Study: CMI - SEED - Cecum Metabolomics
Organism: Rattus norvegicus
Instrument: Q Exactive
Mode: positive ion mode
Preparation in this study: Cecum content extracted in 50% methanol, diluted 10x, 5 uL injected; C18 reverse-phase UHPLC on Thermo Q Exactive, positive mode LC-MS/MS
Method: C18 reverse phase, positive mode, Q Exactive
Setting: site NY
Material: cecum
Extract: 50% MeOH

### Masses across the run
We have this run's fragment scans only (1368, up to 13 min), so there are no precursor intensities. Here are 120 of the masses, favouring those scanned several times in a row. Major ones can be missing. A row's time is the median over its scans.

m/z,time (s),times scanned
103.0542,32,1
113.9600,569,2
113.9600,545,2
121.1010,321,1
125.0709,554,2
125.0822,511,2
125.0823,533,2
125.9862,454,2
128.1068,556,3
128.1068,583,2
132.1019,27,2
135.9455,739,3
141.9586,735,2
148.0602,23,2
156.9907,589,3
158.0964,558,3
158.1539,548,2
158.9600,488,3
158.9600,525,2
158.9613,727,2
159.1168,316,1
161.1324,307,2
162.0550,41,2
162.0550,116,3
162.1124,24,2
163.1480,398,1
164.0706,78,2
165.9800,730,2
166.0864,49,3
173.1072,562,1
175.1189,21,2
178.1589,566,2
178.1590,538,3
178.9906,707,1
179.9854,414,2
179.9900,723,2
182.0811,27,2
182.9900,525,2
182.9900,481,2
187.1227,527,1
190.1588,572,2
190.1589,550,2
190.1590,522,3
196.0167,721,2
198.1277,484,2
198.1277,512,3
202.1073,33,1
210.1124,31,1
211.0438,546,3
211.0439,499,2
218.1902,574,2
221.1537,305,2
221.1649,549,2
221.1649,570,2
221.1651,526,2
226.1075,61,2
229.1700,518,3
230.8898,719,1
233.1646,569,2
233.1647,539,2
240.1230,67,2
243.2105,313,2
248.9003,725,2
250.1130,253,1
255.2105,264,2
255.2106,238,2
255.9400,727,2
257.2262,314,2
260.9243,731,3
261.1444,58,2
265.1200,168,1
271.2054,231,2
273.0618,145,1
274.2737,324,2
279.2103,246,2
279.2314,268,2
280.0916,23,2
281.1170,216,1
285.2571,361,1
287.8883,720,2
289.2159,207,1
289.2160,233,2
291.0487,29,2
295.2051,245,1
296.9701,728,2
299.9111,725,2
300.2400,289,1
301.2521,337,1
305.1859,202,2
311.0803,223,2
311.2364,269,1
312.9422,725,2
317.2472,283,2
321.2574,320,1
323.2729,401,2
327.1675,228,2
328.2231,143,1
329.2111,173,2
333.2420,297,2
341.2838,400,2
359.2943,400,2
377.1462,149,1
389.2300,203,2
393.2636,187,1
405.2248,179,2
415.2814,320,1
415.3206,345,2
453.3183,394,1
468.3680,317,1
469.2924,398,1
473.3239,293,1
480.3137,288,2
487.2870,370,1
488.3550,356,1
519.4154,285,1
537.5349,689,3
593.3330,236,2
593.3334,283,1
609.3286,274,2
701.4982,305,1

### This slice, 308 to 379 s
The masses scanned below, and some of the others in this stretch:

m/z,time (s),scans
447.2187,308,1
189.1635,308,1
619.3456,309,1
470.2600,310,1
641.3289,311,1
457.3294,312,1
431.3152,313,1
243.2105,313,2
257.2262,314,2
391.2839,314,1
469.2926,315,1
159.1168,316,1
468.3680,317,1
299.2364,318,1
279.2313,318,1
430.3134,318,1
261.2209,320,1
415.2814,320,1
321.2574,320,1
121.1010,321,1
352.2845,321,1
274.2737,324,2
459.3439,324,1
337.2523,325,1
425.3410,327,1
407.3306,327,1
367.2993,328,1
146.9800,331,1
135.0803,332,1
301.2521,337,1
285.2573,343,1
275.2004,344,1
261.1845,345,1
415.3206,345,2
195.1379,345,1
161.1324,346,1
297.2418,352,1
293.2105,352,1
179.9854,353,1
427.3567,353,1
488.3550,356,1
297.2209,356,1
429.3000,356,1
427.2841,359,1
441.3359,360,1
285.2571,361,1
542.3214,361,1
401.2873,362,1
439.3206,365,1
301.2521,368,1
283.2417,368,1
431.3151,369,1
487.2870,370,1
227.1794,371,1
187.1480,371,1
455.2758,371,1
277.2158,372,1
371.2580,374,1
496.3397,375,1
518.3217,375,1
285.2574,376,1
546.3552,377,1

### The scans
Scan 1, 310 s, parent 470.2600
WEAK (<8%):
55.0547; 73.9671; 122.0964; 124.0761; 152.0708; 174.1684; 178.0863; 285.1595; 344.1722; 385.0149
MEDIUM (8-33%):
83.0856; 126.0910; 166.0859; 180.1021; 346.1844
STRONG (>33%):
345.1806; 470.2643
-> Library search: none. No formula scored well. Fragments with one fitting formula: 126.0910 C7H12NO+, 122.0964 C8H12N+, 83.0856 C6H11+.

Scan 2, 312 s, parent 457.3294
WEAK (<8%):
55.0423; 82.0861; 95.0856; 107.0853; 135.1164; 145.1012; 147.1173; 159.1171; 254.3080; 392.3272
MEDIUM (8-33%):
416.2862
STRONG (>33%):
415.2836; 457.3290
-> Tentative composition C27H46NaO4+.

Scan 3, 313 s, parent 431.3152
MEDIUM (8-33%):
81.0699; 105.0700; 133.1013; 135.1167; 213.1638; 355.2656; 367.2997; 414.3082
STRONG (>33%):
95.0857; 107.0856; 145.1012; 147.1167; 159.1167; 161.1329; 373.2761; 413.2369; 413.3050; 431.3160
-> [M+H-2H2O]+ of C27H46O6; a weak lead is CC(CCC(=O)OCCCO)C1CCC2C3C(O)C(O)C4CC(O)CCC4(C)C3CCC12C or something close to it. Estimated probability 0.56. Likely class: Steroids and steroid derivatives.
Candidates for C27H46O6 [M+H-2H2O]+, with the chance of each:
CC(CCC(=O)OCCCO)C1CCC2C3C(O)C(O)C4CC(O)CCC4(C)C3CCC12C (0.13)
something else (0.87)
Peak assignments:
431.3160 C27H43O4+ (precursor)
413.3050 C27H41O3+
367.2997 C26H39O+
213.1638 C16H21+
161.1329 C12H17+
159.1167 C12H15+
147.1167 C11H15+
145.1012 C11H13+
135.1167 C10H15+
133.1013 C10H13+
107.0856 C8H11+
105.0700 C8H9+
95.0857 C7H11+
81.0699 C6H9+

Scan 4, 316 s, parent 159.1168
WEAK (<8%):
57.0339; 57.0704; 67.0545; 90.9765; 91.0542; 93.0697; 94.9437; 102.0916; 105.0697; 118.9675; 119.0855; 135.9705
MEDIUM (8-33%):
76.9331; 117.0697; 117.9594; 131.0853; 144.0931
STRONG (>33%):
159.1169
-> Likely formula C12H16O ([M+H-H2O]+, ion C12H15+). This scan alone may not settle the call. Estimated probability 0.73.
Candidates for C12H16O [M+H-H2O]+, with the chance of each:
1,6-dimethyl-3,4-dihydro-2H-naphthalen-1-ol, Cc1ccc2c(c1)CCCC2(C)O (0.08)
4,6-dimethyl-1,2,3,4-tetrahydronaphthalen-1-ol, Cc1ccc2c(c1)C(C)CCC2O (0.08)
2,2,4-trimethyl-1,3-dihydroinden-1-ol, Cc1cccc2c1CC(C)(C)C2O (0.04)
2,2,6-trimethyl-1,3-dihydroinden-1-ol, Cc1ccc2c(c1)C(O)C(C)(C)C2 (0.03)
something else (0.77)
Peak assignments:
159.1169 C12H15+ (precursor)
144.0931 C11H12+•
131.0853 C10H11+
119.0855 C9H11+
117.0697 C9H9+
105.0697 C8H9+
93.0697 C7H9+
91.0542 C7H7+
67.0545 C5H7+
57.0704 C4H9+

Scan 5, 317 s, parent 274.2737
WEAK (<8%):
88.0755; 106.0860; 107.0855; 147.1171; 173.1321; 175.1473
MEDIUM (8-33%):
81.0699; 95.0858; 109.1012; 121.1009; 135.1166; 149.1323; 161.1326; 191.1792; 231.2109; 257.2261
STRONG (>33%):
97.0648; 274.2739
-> Likely Palmitic acid, CCCCCCCCCCCCCCCC(=O)O or a close isomer (C16H32O2, [M+NH4]+). Estimated probability 0.72. Likely class: Fatty Acyls.
Peak assignments:
274.2739 C16H36NO2+ (precursor)
149.1323 C11H17+
135.1166 C10H15+
121.1009 C9H13+
109.1012 C8H13+
107.0855 C8H11+
97.0648 C6H9O+
95.0858 C7H11+
81.0699 C6H9+

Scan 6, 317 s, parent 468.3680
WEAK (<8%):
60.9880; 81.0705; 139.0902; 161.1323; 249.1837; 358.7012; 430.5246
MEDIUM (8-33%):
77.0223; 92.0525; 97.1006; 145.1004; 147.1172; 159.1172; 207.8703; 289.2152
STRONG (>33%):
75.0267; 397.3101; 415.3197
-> Likely formula C27H46O5 ([M+NH4]+, ion C27H50NO5+). Estimated probability 0.87. Likely class: Steroids and steroid derivatives.
Peak assignments:
415.3197 C27H43O3+
397.3101 C27H41O2+
161.1323 C12H17+
159.1172 C12H15+
147.1172 C11H15+
145.1004 C11H13+
97.1006 C7H13+
81.0705 C6H9+

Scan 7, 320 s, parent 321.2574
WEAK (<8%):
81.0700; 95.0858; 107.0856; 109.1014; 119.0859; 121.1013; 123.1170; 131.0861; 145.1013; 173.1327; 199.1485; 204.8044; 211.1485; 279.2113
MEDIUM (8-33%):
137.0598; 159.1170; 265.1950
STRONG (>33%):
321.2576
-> Tentative composition C24H33+. This scan alone may not settle the call. Estimated probability 0.85.
Candidates for C24H36O2 [M+H-2H2O]+, with the chance of each:
CC12CCC(O)CC1=CC(O)C1C2CCC2(C)C(C3=CCCC3)CCC12 (0.26)
CC#CC(C)(O)C1CCC2C3CC=C4CC(O)CCC4(C)C3CCC21C (0.05)
CC12CCC(C3=CCCC3)CC1=CC(O)C1C2CCC2(C)C(O)CCC12 (0.05)
C=CCC1(O)CC2C3CC=C4CC(O)CCC4(C)C3CCC2(C)C1=CC (0.03)
something else (0.61)
Peak assignments:
321.2576 C24H33+ (precursor)
279.2113 C21H27+
265.1950 C20H25+
211.1485 C16H19+
199.1485 C15H19+
173.1327 C13H17+
159.1170 C12H15+
145.1013 C11H13+
131.0861 C10H11+
123.1170 C9H15+
121.1013 C9H13+
119.0859 C9H11+
109.1014 C8H13+
107.0856 C8H11+
95.0858 C7H11+
81.0700 C6H9+

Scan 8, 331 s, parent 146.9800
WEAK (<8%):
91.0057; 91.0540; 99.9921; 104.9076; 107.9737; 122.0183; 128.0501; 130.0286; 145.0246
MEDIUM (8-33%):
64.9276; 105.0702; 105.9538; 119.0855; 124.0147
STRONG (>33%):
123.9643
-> Reads as inorganic or metal-containing ion. This scan alone may not settle the call. Estimated probability 0.78.

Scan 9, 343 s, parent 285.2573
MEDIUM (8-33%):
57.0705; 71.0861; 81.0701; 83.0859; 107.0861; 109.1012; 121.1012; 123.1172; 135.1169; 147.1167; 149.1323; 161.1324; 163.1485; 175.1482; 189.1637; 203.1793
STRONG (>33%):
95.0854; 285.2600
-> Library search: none. Candidate ion formulas, none certain: C21H33+ 0.84. If C21H33+: assigned ions: 203.1793 C15H23+, 189.1637 C14H21+, 175.1482 C13H19+, 163.1485 C12H19+, 161.1324 C12H17+, 149.1323 C11H17+, 147.1167 C11H15+, 135.1169 C10H15+, 123.1172 C9H15+, 121.1012 C9H13+, 109.1012 C8H13+, 107.0861 C8H11+, 95.0854 C7H11+, 83.0859 C6H11+, 81.0701 C6H9+, 71.0861 C5H11+, 57.0705 C4H9+.

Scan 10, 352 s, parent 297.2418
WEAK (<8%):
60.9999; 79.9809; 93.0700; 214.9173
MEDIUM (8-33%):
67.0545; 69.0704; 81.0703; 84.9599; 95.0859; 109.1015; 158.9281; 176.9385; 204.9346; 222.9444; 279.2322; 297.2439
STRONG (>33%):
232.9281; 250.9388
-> Tentative composition C18H33O3+. This scan alone may not settle the call. Much of the strong signal is not assigned to this ion.

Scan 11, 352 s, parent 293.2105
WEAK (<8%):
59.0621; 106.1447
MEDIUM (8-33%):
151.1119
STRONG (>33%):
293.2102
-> Tentative composition C18H29O3+. Estimated probability 0.64.
Peak assignments:
293.2102 C18H29O3+ (precursor)
151.1119 C10H15O+

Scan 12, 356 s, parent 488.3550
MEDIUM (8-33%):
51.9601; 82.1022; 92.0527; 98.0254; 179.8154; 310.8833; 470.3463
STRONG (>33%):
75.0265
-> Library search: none. Candidate ion formulas, none certain: C30H50NO2S+ 0.12.

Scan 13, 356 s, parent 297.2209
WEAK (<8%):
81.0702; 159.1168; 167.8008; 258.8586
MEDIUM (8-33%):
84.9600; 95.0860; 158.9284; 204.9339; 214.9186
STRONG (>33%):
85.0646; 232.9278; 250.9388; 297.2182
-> Reads as inorganic or metal-containing ion. Estimated probability 0.80.

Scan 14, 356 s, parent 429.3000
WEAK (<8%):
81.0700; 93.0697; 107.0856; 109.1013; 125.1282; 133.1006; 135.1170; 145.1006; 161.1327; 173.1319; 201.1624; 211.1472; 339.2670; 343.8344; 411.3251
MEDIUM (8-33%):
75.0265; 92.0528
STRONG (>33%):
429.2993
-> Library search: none. No formula scored well. Fragments with one fitting formula: 173.1319 C13H17+, 161.1327 C12H17+, 145.1006 C11H13+, 135.1170 C10H15+, 133.1006 C10H13+, 109.1013 C8H13+, 107.0856 C8H11+, 93.0697 C7H9+, 81.0700 C6H9+.

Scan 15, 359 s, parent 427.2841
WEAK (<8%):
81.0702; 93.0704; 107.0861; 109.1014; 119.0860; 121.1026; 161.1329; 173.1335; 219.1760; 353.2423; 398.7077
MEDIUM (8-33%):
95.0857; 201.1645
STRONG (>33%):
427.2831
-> Tentative composition C27H39O4+. This scan alone may not settle the call. Estimated probability 0.73.
Peak assignments:
427.2831 C27H39O4+ (precursor)
201.1645 C15H21+
161.1329 C12H17+
119.0860 C9H11+
109.1014 C8H13+
107.0861 C8H11+
95.0857 C7H11+
93.0704 C7H9+
81.0702 C6H9+

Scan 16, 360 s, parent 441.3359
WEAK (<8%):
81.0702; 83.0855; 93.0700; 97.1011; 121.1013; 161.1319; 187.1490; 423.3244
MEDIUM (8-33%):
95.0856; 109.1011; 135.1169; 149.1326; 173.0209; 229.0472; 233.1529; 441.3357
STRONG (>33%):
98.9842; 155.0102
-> Ion formula C29H45O3+; adduct and structure open. This scan alone may not settle the call. Much of the strong signal is not assigned to this ion.

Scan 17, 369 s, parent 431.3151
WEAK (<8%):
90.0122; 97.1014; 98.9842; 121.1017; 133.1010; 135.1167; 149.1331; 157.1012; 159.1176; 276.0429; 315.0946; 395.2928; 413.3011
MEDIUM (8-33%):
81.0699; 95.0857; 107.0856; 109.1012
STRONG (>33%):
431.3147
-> Ion formula C27H43O4+; adduct and structure open. Estimated probability 0.97. Likely class: Steroids and steroid derivatives.
Candidates for C27H42O4 [M+H]+, with the chance of each:
3beta-hydroxycholest-5-en-7-one-26-oate, CC(CCCC(C)C1CCC2C3C(=O)C=C4CC(O)CCC4(C)C3CCC12C)C(=O)O (0.14)
CC1CCC(C(C)C2CCC3C4=CC(=O)C5CC(O)CCC5(C)C4CCC32C)OC1O (0.03)
something else (0.83)
Peak assignments:
431.3147 C27H43O4+ (precursor)
159.1176 C12H15+
157.1012 C12H13+
149.1331 C11H17+
135.1167 C10H15+
133.1010 C10H13+
121.1017 C9H13+
109.1012 C8H13+
107.0856 C8H11+
97.1014 C7H13+
95.0857 C7H11+
81.0699 C6H9+

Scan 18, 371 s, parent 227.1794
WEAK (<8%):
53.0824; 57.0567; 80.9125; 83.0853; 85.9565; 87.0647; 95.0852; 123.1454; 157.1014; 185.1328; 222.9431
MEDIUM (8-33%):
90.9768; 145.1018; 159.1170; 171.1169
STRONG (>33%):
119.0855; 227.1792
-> Ion formula C17H23+; adduct and structure open. May be an in-source fragment. Estimated probability 0.92.
Peak assignments:
227.1792 C17H23+ (precursor)
185.1328 C14H17+
171.1169 C13H15+
159.1170 C12H15+
157.1014 C12H13+
145.1018 C11H13+
119.0855 C9H11+
95.0852 C7H11+
83.0853 C6H11+

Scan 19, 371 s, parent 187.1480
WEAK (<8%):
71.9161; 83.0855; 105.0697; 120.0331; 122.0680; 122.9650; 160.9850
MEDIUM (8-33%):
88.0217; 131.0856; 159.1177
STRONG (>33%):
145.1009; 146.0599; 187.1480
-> Ion formula C14H19+; adduct and structure open. This scan alone may not settle the call.

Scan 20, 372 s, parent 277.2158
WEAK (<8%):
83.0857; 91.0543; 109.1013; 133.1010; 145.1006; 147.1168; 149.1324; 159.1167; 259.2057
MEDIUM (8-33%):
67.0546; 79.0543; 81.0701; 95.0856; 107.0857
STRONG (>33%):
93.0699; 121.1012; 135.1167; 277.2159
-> Ion formula C18H29O2+; adduct and structure open. Estimated probability 1.00. Likely class: Fatty Acyls.
Peak assignments:
277.2159 C18H29O2+ (precursor)
159.1167 C12H15+
149.1324 C11H17+
135.1167 C10H15+
121.1012 C9H13+
107.0857 C8H11+
95.0856 C7H11+
93.0699 C7H9+
91.0543 C7H7+
81.0701 C6H9+
79.0543 C6H7+
67.0546 C5H7+

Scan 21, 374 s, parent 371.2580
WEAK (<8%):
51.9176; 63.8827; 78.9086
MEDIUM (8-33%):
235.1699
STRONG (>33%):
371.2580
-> Tentative composition C24H35O3+. Estimated probability 0.90.
Peak assignments:
371.2580 C24H35O3+ (precursor)
235.1699 C15H23O2+

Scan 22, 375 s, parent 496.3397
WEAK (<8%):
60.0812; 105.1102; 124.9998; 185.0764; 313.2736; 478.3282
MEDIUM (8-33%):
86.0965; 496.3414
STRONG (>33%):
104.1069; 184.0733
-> Lipid: LPC 16:0 (C24H50NO7P, [M+H]+). Branching and the place of the chain on the backbone are not determined.
Peak assignments:
496.3414 C24H51NO7P+ (precursor)
478.3282 C24H49NO6P+
184.0733 C5H15NO4P+
124.9998 C2H6O4P+
104.1069 C5H14NO+
86.0965 C5H12N+
60.0812 C3H10N+

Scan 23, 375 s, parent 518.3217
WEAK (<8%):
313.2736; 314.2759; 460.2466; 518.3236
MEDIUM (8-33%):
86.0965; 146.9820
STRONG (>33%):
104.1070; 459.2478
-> Comes out with scan 22, and the two masses fit one molecule, C24H50NO7P, as [M+H]+ there and [M+Na]+ here. LPC 16:0, C24H50NO7P, [M+Na]+ (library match). Class: lysophosphatidylcholine.
Peak assignments:
518.3236 C24H50NNaO7P+ (precursor)
459.2478 C21H41NaO7P+
313.2736 C19H37O3+
146.9820 C2H5NaO4P+
104.1070 C5H14NO+
86.0965 C5H12N+

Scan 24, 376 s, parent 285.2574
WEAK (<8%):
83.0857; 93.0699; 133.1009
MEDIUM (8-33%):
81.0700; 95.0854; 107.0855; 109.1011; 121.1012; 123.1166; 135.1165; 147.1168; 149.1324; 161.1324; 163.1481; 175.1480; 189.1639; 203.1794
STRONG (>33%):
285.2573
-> Ion formula C21H33+; adduct and structure open. Estimated probability 1.00.
Peak assignments:
285.2573 C21H33+ (precursor)
203.1794 C15H23+
189.1639 C14H21+
175.1480 C13H19+
163.1481 C12H19+
161.1324 C12H17+
149.1324 C11H17+
147.1168 C11H15+
135.1165 C10H15+
133.1009 C10H13+
123.1166 C9H15+
121.1012 C9H13+
109.1011 C8H13+
107.0855 C8H11+
95.0854 C7H11+
93.0699 C7H9+
83.0857 C6H11+
81.0700 C6H9+

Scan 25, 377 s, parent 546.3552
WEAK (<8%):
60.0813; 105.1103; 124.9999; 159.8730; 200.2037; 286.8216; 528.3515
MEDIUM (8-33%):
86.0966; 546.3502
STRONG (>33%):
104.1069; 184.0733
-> Fragments are those of a lysophosphatidylcholine. Mass fits LPC 20:3, C28H52NO7P, as [M+H]+.
Peak assignments:
546.3502 C28H53NO7P+ (precursor)
184.0733 C5H15NO4P+
124.9999 C2H6O4P+
104.1069 C5H14NO+
86.0966 C5H12N+

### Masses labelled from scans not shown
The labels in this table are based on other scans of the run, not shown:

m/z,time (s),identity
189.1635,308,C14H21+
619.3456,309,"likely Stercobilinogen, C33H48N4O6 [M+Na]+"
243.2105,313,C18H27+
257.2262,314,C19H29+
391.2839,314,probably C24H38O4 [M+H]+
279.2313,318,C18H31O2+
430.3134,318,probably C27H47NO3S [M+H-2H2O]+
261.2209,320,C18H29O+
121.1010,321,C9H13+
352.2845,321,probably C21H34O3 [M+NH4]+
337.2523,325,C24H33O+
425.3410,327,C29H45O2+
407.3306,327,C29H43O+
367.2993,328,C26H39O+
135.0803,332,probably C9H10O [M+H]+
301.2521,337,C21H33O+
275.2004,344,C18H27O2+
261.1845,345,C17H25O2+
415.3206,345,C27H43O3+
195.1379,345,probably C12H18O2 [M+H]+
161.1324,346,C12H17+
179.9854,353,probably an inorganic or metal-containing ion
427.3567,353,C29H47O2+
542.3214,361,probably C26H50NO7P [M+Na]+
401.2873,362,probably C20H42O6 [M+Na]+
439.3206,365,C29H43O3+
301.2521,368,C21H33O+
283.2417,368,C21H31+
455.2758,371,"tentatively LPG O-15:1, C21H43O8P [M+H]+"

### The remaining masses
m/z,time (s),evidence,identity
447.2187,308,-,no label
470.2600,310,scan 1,no label
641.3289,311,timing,probably [M+2Na-H]+ of the molecule that gives 619.3456 (likely Stercobilinogen)
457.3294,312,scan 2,tentatively C27H46NaO4+
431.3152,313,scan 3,"tentatively CC(CCC(=O)OCCCO)C1CCC2C3C(O)C(O)C4CC(O)CCC4(C)C3CCC12C or an isomer, C27H46O6 [M+H-2H2O]+"
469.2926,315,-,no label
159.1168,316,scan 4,probably C12H16O [M+H-H2O]+
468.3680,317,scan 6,probably C27H46O5 [M+NH4]+
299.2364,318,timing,probably [M+H-2H2O]+ of the molecule that gives 352.2845 (C21H34O3)
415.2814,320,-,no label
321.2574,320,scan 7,tentatively C24H33+
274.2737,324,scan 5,"likely Palmitic acid or an isomer, C16H32O2 [M+NH4]+"
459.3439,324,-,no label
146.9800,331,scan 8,probably an inorganic or metal-containing ion
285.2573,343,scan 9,no label
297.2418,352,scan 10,tentatively C18H33O3+ (the spectrum may be mixed)
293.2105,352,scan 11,tentatively C18H29O3+
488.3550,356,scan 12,no label
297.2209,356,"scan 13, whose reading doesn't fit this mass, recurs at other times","no label (perhaps background, or a peak's tail)"
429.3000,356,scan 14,no label
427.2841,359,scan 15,tentatively C27H39O4+
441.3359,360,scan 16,probably C29H45O3+ (the spectrum may be mixed)
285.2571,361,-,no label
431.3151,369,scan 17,C27H43O4+
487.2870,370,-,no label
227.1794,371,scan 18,C17H23+
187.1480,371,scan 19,probably C14H19+
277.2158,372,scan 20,C18H29O2+
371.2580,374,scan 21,tentatively C24H35O3+
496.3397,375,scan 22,"LPC 16:0, C24H50NO7P [M+H]+"
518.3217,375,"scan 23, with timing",probably [M+Na]+ of the molecule that gives 496.3397 (LPC 16:0)
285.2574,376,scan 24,C21H33+
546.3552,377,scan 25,"LPC 20:3, C28H52NO7P [M+H]+"

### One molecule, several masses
- At 309 s, 2 masses probably come from one molecule, likely Stercobilinogen (C33H48N4O6): 619.3456 [M+Na]+ and 641.3289 [M+2Na-H]+.
- At 321 s, 2 masses probably come from one molecule, C21H34O3: 352.2845 [M+NH4]+ and 299.2364 [M+H-2H2O]+.
- At 375 s, 2 masses probably come from one molecule, LPC 16:0 (C24H50NO7P): 496.3397 [M+H]+ and 518.3217 [M+Na]+.